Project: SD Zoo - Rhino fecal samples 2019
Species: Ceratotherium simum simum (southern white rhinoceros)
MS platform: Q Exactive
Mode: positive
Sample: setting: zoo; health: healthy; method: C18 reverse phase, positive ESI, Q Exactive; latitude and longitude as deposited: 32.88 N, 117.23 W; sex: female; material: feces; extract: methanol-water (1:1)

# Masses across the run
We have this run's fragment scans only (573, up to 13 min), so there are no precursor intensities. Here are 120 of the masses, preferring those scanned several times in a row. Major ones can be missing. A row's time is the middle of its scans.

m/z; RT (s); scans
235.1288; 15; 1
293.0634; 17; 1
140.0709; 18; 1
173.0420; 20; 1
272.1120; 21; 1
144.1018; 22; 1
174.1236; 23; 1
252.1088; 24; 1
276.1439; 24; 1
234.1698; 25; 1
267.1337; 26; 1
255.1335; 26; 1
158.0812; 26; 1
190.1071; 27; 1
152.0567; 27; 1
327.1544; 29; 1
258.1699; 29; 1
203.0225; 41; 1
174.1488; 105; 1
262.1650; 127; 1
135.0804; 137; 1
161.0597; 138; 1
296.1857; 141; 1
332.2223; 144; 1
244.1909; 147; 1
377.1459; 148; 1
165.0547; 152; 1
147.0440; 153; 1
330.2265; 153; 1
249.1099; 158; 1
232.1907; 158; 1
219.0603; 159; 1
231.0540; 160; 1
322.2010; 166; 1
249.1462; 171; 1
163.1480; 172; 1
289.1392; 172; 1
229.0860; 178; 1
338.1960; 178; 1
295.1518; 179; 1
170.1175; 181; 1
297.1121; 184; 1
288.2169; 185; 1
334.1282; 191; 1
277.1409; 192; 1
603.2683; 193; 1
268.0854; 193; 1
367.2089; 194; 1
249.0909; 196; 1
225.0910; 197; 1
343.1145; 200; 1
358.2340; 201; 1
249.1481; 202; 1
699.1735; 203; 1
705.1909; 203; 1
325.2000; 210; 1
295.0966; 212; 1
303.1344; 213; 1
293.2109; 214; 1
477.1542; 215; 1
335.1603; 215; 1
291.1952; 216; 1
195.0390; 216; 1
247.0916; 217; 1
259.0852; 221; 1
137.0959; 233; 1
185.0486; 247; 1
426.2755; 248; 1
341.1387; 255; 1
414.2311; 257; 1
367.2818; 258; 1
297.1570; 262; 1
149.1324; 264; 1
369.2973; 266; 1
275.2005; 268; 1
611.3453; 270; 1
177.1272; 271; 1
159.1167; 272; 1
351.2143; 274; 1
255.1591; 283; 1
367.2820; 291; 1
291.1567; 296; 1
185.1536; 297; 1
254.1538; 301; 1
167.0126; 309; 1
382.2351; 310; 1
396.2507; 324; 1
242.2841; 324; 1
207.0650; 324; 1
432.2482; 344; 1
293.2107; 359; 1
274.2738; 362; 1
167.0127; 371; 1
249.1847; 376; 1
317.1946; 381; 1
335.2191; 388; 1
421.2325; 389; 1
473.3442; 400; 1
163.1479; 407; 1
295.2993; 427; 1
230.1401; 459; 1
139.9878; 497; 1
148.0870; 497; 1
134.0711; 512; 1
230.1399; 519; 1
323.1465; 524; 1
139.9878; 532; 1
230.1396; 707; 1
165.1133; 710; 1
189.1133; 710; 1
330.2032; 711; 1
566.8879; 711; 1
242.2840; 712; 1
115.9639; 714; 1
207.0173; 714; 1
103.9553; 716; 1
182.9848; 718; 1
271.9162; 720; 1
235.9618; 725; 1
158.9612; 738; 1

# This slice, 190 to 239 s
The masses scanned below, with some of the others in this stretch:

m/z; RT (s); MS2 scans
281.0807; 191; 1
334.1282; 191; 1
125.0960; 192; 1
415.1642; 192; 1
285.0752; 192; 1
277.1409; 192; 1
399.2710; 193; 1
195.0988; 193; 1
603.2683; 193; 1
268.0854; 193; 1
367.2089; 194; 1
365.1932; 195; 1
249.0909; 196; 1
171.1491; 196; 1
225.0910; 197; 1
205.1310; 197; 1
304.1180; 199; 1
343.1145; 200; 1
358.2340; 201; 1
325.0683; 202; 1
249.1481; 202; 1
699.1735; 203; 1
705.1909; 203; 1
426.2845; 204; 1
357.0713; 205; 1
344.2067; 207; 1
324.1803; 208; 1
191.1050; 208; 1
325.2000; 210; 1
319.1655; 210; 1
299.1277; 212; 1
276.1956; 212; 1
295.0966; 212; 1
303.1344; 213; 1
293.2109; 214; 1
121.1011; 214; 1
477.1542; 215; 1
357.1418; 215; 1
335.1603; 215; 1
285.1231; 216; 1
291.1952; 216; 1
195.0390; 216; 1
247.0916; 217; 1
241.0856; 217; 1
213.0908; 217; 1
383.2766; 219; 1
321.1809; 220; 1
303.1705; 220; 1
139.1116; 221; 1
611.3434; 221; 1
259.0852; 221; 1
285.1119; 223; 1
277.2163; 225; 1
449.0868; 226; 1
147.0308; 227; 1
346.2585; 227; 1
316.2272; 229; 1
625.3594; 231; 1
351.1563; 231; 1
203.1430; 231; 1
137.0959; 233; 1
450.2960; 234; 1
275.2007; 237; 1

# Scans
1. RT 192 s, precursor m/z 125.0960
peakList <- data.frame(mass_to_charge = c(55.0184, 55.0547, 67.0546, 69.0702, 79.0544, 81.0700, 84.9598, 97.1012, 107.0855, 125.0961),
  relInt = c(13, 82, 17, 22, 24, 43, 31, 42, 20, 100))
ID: Likely formula C8H12O ([M+H]+, ion C8H13O+). Confidence 0.79.
Peak assignments:
- 55.0184 = C3H3O+ loss of C5H10
- 55.0547 = C4H7+ loss of C4H6O
- 67.0546 = C5H7+ loss of C3H6O
- 69.0702 = C5H9+ loss of C3H4O
- 79.0544 = C6H7+ loss of C2H6O
- 81.0700 = C6H9+ loss of C2H4O
- 97.1012 = C7H13+ loss of CO
- 107.0855 = C8H11+ loss of H2O
- 125.0961 = C8H13O+ precursor

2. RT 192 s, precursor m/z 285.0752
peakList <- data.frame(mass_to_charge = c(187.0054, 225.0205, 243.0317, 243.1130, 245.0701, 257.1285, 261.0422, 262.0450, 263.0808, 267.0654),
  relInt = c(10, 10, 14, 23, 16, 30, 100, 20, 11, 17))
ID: Composition C16H13O5+; not identified further. A better scan would help confirm this. Some main peaks are unassigned, so the spectrum may be mixed.

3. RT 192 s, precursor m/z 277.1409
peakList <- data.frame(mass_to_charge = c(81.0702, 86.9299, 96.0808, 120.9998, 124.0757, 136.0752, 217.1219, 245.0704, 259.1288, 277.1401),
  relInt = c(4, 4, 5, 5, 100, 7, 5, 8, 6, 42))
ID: Tentative composition C14H22NaO4+. This ion alone may not settle the call. Some main peaks are unassigned, so the spectrum may be mixed.

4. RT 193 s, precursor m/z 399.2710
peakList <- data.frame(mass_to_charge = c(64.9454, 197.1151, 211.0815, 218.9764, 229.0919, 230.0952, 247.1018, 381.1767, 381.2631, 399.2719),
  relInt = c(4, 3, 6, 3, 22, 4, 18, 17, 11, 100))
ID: Tentative composition C20H40NaO6+.

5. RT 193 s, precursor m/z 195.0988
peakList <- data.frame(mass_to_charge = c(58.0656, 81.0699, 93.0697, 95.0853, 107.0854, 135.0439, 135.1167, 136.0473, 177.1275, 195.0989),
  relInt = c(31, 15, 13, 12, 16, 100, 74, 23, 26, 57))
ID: Small ions: 95.0853 C7H11+, 81.0699 C6H9+, 58.0656 C3H8N+. Formula: undetermined. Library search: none.

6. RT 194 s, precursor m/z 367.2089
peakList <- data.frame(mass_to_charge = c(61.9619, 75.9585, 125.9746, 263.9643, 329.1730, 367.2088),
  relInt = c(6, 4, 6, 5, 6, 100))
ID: Tentative composition C18H32NaO6+. A better scan would help confirm this.

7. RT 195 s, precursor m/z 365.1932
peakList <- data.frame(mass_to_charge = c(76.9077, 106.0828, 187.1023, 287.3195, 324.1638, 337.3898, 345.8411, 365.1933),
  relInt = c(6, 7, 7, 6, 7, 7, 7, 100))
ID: Tentative composition C18H30NaO6+. A better scan would help confirm this.

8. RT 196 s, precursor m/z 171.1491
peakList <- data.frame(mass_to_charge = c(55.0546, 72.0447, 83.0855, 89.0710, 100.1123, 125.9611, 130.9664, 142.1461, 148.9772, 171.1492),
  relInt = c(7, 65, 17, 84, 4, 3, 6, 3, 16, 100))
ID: Likely formula C9H18N2O ([M+H]+, ion C9H19N2O+). Confidence 0.89.
Peak assignments:
- 55.0546 = C4H7+
- 72.0447 = C3H6NO+ loss of C6H13N
- 83.0855 = C6H11+ loss of C3H8N2O
- 89.0710 = C3H9N2O+ loss of C6H10
- 100.1123 = C6H14N+ loss of C3H5NO
- 171.1492 = C9H19N2O+ precursor
Candidates for C9H18N2O [M+H]+, with the chance of each:
- 3-Cyclohexyl-1,1-dimethylurea, CN(C)C(=O)NC1CCCCC1 (0.28)
- other (0.72)

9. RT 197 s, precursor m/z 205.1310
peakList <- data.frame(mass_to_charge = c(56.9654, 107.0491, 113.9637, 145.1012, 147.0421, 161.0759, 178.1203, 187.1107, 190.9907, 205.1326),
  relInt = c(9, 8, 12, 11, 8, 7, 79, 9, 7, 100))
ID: Composition C10H18N2NaO+; not identified further. A better scan would help confirm this. Confidence 0.92.
Peak assignments:
- 107.0491 = C7H7O+
- 178.1203 = C9H17NNaO+ loss of HCN
- 205.1326 = C10H18N2NaO+ precursor

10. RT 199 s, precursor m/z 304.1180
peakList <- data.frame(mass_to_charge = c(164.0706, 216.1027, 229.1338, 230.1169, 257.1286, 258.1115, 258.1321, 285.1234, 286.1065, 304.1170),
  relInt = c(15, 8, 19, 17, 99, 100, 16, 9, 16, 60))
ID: Precursor loses H2O to 286.1065, CH2O2 to 258.1115, C2H2O3 to 230.1169. Formula: undetermined. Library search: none.

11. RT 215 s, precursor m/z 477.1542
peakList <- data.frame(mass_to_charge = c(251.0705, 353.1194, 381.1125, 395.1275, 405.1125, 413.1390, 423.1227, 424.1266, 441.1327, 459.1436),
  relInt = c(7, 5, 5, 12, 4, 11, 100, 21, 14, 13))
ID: Likely formula C27H24O8 ([M+H]+, ion C27H25O8+). Confidence 0.90.
Peak assignments:
- 251.0705 = C16H11O3+
- 381.1125 = C25H17O4+
- 395.1275 = C26H19O4+
- 413.1390 = C26H21O5+ loss of CH2O2 + H2O
- 423.1227 = C27H19O5+ loss of 3 H2O
- 441.1327 = C27H21O6+ loss of 2 H2O
- 459.1436 = C27H23O7+ loss of H2O

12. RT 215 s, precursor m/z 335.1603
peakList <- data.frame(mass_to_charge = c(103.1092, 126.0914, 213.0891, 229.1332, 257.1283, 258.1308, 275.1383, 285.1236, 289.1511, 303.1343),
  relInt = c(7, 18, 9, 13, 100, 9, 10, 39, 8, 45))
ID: Tentative composition C17H23N2O5+. Confidence 0.66.
Peak assignments:
- 126.0914 = C7H12NO+
- 229.1332 = C14H17N2O+
- 257.1283 = C15H17N2O2+ loss of C2H6O3
- 275.1383 = C15H19N2O3+ loss of C2H4O2
- 285.1236 = C16H17N2O3+
- 303.1343 = C16H19N2O4+ loss of CH4O

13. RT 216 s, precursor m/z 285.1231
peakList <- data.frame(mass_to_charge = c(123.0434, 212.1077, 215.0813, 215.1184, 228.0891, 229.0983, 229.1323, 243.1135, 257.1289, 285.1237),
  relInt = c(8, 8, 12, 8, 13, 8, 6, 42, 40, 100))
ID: Composition C16H17N2O3+; not identified further. Confidence 0.99.
Peak assignments:
- 123.0434 = C7H7O2+
- 212.1077 = C14H14NO+ loss of C2H3NO2
- 215.0813 = C12H11N2O2+ loss of C4H6O
- 215.1184 = C13H15N2O+ loss of C3H2O2
- 228.0891 = C13H12N2O2+•
- 243.1135 = C14H15N2O2+ loss of C2H2O
- 257.1289 = C15H17N2O2+ loss of CO
- 285.1237 = C16H17N2O3+ precursor

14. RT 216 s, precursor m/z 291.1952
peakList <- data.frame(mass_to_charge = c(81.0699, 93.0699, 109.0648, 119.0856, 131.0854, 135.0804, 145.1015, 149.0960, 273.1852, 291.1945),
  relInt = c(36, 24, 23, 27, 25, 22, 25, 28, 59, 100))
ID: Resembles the [M+H-2H2O]+ spectrum of FA 18:2;O3 (m/z 293.2111); the precursor differs by -H2. Ion formula C18H27O3+. The formula is firmer than the structure.
Peak assignments:
- 81.0699 = C6H9+
- 93.0699 = C7H9+
- 109.0648 = C7H9O+
- 119.0856 = C9H11+
- 131.0854 = C10H11+
- 135.0804 = C9H11O+
- 145.1015 = C11H13+
- 149.0960 = C10H13O+
- 273.1852 = C18H25O2+ loss of H2O
- 291.1945 = C18H27O3+ precursor

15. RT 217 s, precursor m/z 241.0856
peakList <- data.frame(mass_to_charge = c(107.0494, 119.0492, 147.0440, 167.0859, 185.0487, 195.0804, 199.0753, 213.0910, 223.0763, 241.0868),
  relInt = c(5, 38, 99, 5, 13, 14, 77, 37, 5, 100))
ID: Likely formula C15H12O3 ([M+H]+, ion C15H13O3+). Confidence 0.79.
Peak assignments:
- 107.0494 = C7H7O+
- 119.0492 = C8H7O+
- 147.0440 = C9H7O2+ loss of C6H6O
- 167.0859 = C13H11+ loss of C2H2O3
- 195.0804 = C14H11O+ loss of CH2O2
- 199.0753 = C13H11O2+ loss of C2H2O
- 213.0910 = C14H13O2+ loss of CO
- 223.0763 = C15H11O2+ loss of H2O
- 241.0868 = C15H13O3+ precursor
Candidates for C15H12O3 [M+H]+, with the chance of each:
- 2,3-bis(4-hydroxyphenyl)prop-2-enal, O=CC(=Cc1ccc(O)cc1)c1ccc(O)cc1 (0.06)
- 3,3-bis(4-hydroxyphenyl)prop-2-enal, O=CC=C(c1ccc(O)cc1)c1ccc(O)cc1 (0.03)
- 3-(4-hydroxyphenyl)-1H-isochromen-7-ol, Oc1ccc(C2=Cc3ccc(O)cc3CO2)cc1 (0.03)
- other (0.88)

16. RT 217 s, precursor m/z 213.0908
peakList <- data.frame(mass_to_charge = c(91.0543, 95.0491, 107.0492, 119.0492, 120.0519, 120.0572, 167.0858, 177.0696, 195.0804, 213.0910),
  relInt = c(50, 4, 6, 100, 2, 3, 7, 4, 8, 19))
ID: Composition C14H13O2+; not identified further. Confidence 1.00. Likely class: Stilbenes.
Peak assignments:
- 91.0543 = C7H7+
- 107.0492 = C7H7O+
- 119.0492 = C8H7O+ loss of C6H6O
- 167.0858 = C13H11+ loss of CH2O2
- 195.0804 = C14H11O+ loss of H2O
- 213.0910 = C14H13O2+ precursor

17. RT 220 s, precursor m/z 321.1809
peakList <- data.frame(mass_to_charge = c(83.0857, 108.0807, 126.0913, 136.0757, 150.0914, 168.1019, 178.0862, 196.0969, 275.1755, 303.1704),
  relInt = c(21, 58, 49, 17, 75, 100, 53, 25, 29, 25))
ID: Likely formula C17H24N2O4 ([M+H]+, ion C17H25N2O4+). Confidence 0.92.
Peak assignments:
- 83.0857 = C6H11+
- 108.0807 = C7H10N+
- 126.0913 = C7H12NO+
- 136.0757 = C8H10NO+
- 150.0914 = C9H12NO+
- 168.1019 = C9H14NO2+
- 178.0862 = C10H12NO2+
- 196.0969 = C10H14NO3+
- 275.1755 = C16H23N2O2+ loss of CH2O2
- 303.1704 = C17H23N2O3+ loss of H2O

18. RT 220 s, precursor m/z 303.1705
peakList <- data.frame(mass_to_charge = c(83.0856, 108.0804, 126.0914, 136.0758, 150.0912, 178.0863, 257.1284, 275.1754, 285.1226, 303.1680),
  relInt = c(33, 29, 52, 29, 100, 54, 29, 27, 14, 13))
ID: Elutes with scan 17, and together they fit one molecule, C17H24N2O4, as [M+H]+ there and [M+H-H2O]+ here. That would make the ion C17H23N2O3+.
Peak assignments:
- 83.0856 = C6H11+
- 108.0804 = C7H10N+
- 126.0914 = C7H12NO+
- 136.0758 = C8H10NO+
- 150.0912 = C9H12NO+
- 178.0863 = C10H12NO2+
- 257.1284 = C15H17N2O2+ loss of C2H6O
- 275.1754 = C16H23N2O2+ loss of CO
- 303.1680 = C17H23N2O3+ precursor

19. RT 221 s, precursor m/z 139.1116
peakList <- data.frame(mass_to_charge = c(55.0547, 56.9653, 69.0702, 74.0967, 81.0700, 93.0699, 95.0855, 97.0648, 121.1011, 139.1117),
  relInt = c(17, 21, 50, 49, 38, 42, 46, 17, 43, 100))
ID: Composition C9H15O+; not identified further. Confidence 1.00.
Peak assignments:
- 55.0547 = C4H7+ loss of C5H8O
- 69.0702 = C5H9+ loss of C4H6O
- 81.0700 = C6H9+ loss of C3H6O
- 93.0699 = C7H9+ loss of C2H6O
- 95.0855 = C7H11+ loss of C2H4O
- 97.0648 = C6H9O+ loss of C3H6
- 121.1011 = C9H13+ loss of H2O
- 139.1117 = C9H15O+ precursor
Candidates, with the chance of each:
- Trans,cis-2,6-Nonadienal, CCC=CCCC=CC=O as [M+H]+ (0.10)
- 4-Hydroxynonenal, CCCCCC(O)C=CC=O as [M+H-H2O]+ (0.05)
- 2-prop-2-enylcyclohexan-1-one, C=CCC1CCCCC1=O as [M+H]+ (0.03)
- other (0.82)

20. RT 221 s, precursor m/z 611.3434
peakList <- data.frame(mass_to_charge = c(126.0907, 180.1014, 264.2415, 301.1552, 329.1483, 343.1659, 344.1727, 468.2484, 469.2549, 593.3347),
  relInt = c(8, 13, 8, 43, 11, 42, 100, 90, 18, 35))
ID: Likely formula C33H46N4O7 ([M+H]+, ion C33H47N4O7+). Confidence 0.94. Likely class: Tetrapyrroles and derivatives.
Peak assignments:
- 126.0907 = C7H12NO+
- 180.1014 = C10H14NO2+
- 301.1552 = C17H21N2O3+
- 343.1659 = C19H23N2O4+
- 344.1727 = C19H24N2O4+•
- 468.2484 = C26H34N3O5+
- 593.3347 = C33H45N4O6+ loss of H2O
Candidates for C33H46N4O7 [M+H]+, with the chance of each:
- CCC1C(C=C2NC(Cc3[nH]c(CC4NC(=O)C(C(C)O)=C4C)c(C)c3CCC(=O)O)=C(CCC(=O)O)C2C)NC(=O)C1C (0.06)
- CC=C1C(O)NC(Cc2[nH]c(C=c3[nH]c(=C(O)C4NC(=O)C(C)C4CC)c(C)c3CCC(=O)O)c(CCC(=O)O)c2C)C1C (0.06)
- other (0.88)

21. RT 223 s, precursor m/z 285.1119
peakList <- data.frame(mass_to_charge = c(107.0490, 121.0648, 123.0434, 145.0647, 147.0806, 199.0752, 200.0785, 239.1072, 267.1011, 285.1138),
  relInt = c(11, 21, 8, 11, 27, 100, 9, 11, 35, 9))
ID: Likely formula C17H16O4 ([M+H]+, ion C17H17O4+). Confidence 0.93.
Peak assignments:
- 107.0490 = C7H7O+
- 121.0648 = C8H9O+
- 123.0434 = C7H7O2+
- 145.0647 = C10H9O+
- 147.0806 = C10H11O+
- 199.0752 = C13H11O2+ loss of C4H6O2
- 239.1072 = C16H15O2+ loss of CH2O2
- 267.1011 = C17H15O3+ loss of H2O
- 285.1138 = C17H17O4+ precursor

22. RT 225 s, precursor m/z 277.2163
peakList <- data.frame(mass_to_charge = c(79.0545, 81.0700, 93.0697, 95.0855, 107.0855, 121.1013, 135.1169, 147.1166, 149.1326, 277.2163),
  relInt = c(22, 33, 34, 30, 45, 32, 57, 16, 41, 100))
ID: Composition C18H29O2+; not identified further. Confidence 1.00.
Peak assignments:
- 79.0545 = C6H7+
- 81.0700 = C6H9+
- 93.0697 = C7H9+
- 95.0855 = C7H11+
- 107.0855 = C8H11+
- 121.1013 = C9H13+
- 135.1169 = C10H15+
- 147.1166 = C11H15+
- 149.1326 = C11H17+
- 277.2163 = C18H29O2+ precursor

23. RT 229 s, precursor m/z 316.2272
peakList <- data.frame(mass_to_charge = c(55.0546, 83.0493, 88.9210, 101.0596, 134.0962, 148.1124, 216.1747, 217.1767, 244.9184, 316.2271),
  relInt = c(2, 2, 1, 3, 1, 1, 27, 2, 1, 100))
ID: Composition C20H30NO2+; not identified further. Confidence 0.99.
Peak assignments:
- 55.0546 = C4H7+
- 83.0493 = C5H7O+
- 101.0596 = C5H9O2+
- 134.0962 = C9H12N+
- 216.1747 = C15H22N+
- 316.2271 = C20H30NO2+ precursor

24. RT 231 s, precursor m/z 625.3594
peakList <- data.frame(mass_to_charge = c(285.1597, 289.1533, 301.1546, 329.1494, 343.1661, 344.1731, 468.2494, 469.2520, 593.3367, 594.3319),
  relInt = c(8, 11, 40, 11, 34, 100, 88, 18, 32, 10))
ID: Likely formula C34H48N4O7 ([M+H]+, ion C34H49N4O7+). Confidence 0.98. Likely class: Tetrapyrroles and derivatives.
Peak assignments:
- 285.1597 = C17H21N2O2+
- 301.1546 = C17H21N2O3+
- 329.1494 = C18H21N2O4+
- 343.1661 = C19H23N2O4+
- 344.1731 = C19H24N2O4+•
- 468.2494 = C26H34N3O5+

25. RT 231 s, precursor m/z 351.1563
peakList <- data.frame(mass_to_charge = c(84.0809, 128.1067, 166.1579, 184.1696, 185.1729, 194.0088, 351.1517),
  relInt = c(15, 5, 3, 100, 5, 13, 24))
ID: Likely formula C18H26N2OS2 ([M+H]+, ion C18H27N2OS2+). Confidence 0.92. Likely class: Benzothiazoles.
Peak assignments:
- 84.0809 = C5H10N+
- 128.1067 = C7H14NO+
- 184.1696 = C11H22NO+
- 194.0088 = C9H8NS2+
Candidates for C18H26N2OS2 [M+H]+, with the chance of each:
- CC1(C)CC(O)CC(C)(C)N1CCSc1nc2ccccc2s1 (in silico) (0.21)
- other (0.79)

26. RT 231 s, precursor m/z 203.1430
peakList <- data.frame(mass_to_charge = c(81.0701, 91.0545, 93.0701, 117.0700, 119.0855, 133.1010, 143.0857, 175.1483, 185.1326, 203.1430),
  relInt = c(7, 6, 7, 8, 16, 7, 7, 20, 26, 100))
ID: Composition C14H19O+; not identified further. Confidence 1.00.
Peak assignments:
- 81.0701 = C6H9+
- 91.0545 = C7H7+
- 93.0701 = C7H9+
- 117.0700 = C9H9+ loss of C5H10O
- 119.0855 = C9H11+ loss of C5H8O
- 133.1010 = C10H13+ loss of C4H6O
- 143.0857 = C11H11+ loss of C3H8O
- 175.1483 = C13H19+ loss of CO
- 185.1326 = C14H17+ loss of H2O
- 203.1430 = C14H19O+ precursor

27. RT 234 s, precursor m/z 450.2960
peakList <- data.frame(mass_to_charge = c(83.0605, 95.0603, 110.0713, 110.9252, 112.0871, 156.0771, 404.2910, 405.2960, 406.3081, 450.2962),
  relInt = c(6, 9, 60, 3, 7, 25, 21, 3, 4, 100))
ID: Likely formula C24H39N3O5 ([M+H]+, ion C24H40N3O5+). Confidence 0.76. Likely class: Carboxylic acids and derivatives.
Peak assignments:
- 83.0605 = C4H7N2+
- 95.0603 = C5H7N2+
- 110.0713 = C5H8N3+
- 112.0871 = C5H10N3+
- 156.0771 = C6H10N3O2+
- 404.2910 = C23H38N3O3+ loss of CH2O2
- 450.2962 = C24H40N3O5+ precursor

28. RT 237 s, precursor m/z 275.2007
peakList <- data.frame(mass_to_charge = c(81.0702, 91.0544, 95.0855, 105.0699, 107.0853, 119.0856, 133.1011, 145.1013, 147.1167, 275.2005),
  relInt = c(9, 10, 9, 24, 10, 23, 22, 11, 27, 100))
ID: Composition C18H27O2+; not identified further. Confidence 1.00. Likely class: Fatty Acyls.
Peak assignments:
- 81.0702 = C6H9+
- 91.0544 = C7H7+
- 95.0855 = C7H11+
- 105.0699 = C8H9+
- 107.0853 = C8H11+
- 119.0856 = C9H11+
- 133.1011 = C10H13+
- 145.1013 = C11H13+
- 147.1167 = C11H15+
- 275.2005 = C18H27O2+ precursor

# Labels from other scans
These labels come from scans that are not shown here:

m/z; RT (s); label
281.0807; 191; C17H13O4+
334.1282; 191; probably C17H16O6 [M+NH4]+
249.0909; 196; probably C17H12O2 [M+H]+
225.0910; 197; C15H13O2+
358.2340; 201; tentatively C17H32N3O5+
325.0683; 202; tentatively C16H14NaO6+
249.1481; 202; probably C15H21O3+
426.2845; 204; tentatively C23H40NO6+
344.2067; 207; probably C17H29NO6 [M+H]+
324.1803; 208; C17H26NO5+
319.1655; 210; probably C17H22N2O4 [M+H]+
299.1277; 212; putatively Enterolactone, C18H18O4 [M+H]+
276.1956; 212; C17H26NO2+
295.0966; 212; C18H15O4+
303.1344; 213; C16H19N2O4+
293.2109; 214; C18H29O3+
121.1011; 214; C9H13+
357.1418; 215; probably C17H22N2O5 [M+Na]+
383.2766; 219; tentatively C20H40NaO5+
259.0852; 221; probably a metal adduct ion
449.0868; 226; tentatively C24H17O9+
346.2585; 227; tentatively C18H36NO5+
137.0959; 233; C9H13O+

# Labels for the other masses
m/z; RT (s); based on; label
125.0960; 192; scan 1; probably C8H12O [M+H]+
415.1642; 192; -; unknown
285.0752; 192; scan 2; probably C16H13O5+ (the spectrum may be mixed)
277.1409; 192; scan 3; tentatively C14H22NaO4+ (the spectrum may be mixed)
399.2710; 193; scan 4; tentatively C20H40NaO6+
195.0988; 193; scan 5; unknown
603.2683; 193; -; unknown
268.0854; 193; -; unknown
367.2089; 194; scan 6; tentatively C18H32NaO6+
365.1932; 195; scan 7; tentatively C18H30NaO6+
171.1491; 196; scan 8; probably C9H18N2O [M+H]+
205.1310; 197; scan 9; probably C10H18N2NaO+
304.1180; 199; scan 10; unknown
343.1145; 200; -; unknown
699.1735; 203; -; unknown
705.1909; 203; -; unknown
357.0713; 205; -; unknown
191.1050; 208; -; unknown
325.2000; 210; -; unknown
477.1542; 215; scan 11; probably C27H24O8 [M+H]+
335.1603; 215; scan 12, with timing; probably [M+H]+ of the molecule that gives 357.1418 (C17H22N2O5)
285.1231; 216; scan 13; C16H17N2O3+
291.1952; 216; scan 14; C18H27O3+
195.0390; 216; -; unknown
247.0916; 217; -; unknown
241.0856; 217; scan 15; probably C15H12O3 [M+H]+
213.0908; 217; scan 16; C14H13O2+
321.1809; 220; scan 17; probably C17H24N2O4 [M+H]+
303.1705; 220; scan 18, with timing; probably [M+H-H2O]+ of the molecule that gives 321.1809 (C17H24N2O4)
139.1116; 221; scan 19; C9H15O+
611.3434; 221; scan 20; probably C33H46N4O7 [M+H]+
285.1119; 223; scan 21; probably C17H16O4 [M+H]+
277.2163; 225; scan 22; C18H29O2+
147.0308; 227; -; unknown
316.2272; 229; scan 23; C20H30NO2+
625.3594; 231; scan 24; probably C34H48N4O7 [M+H]+
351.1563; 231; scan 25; probably C18H26N2OS2 [M+H]+
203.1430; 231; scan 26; C14H19O+
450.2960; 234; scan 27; probably C24H39N3O5 [M+H]+
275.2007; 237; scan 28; C18H27O2+

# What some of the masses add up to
- At 215 s, 2 masses probably come from one molecule, C17H22N2O5: 357.1418 [M+Na]+ and 335.1603 [M+H]+.
- At 220 s, 2 masses probably come from one molecule, C17H24N2O4: 321.1809 [M+H]+ and 303.1705 [M+H-H2O]+.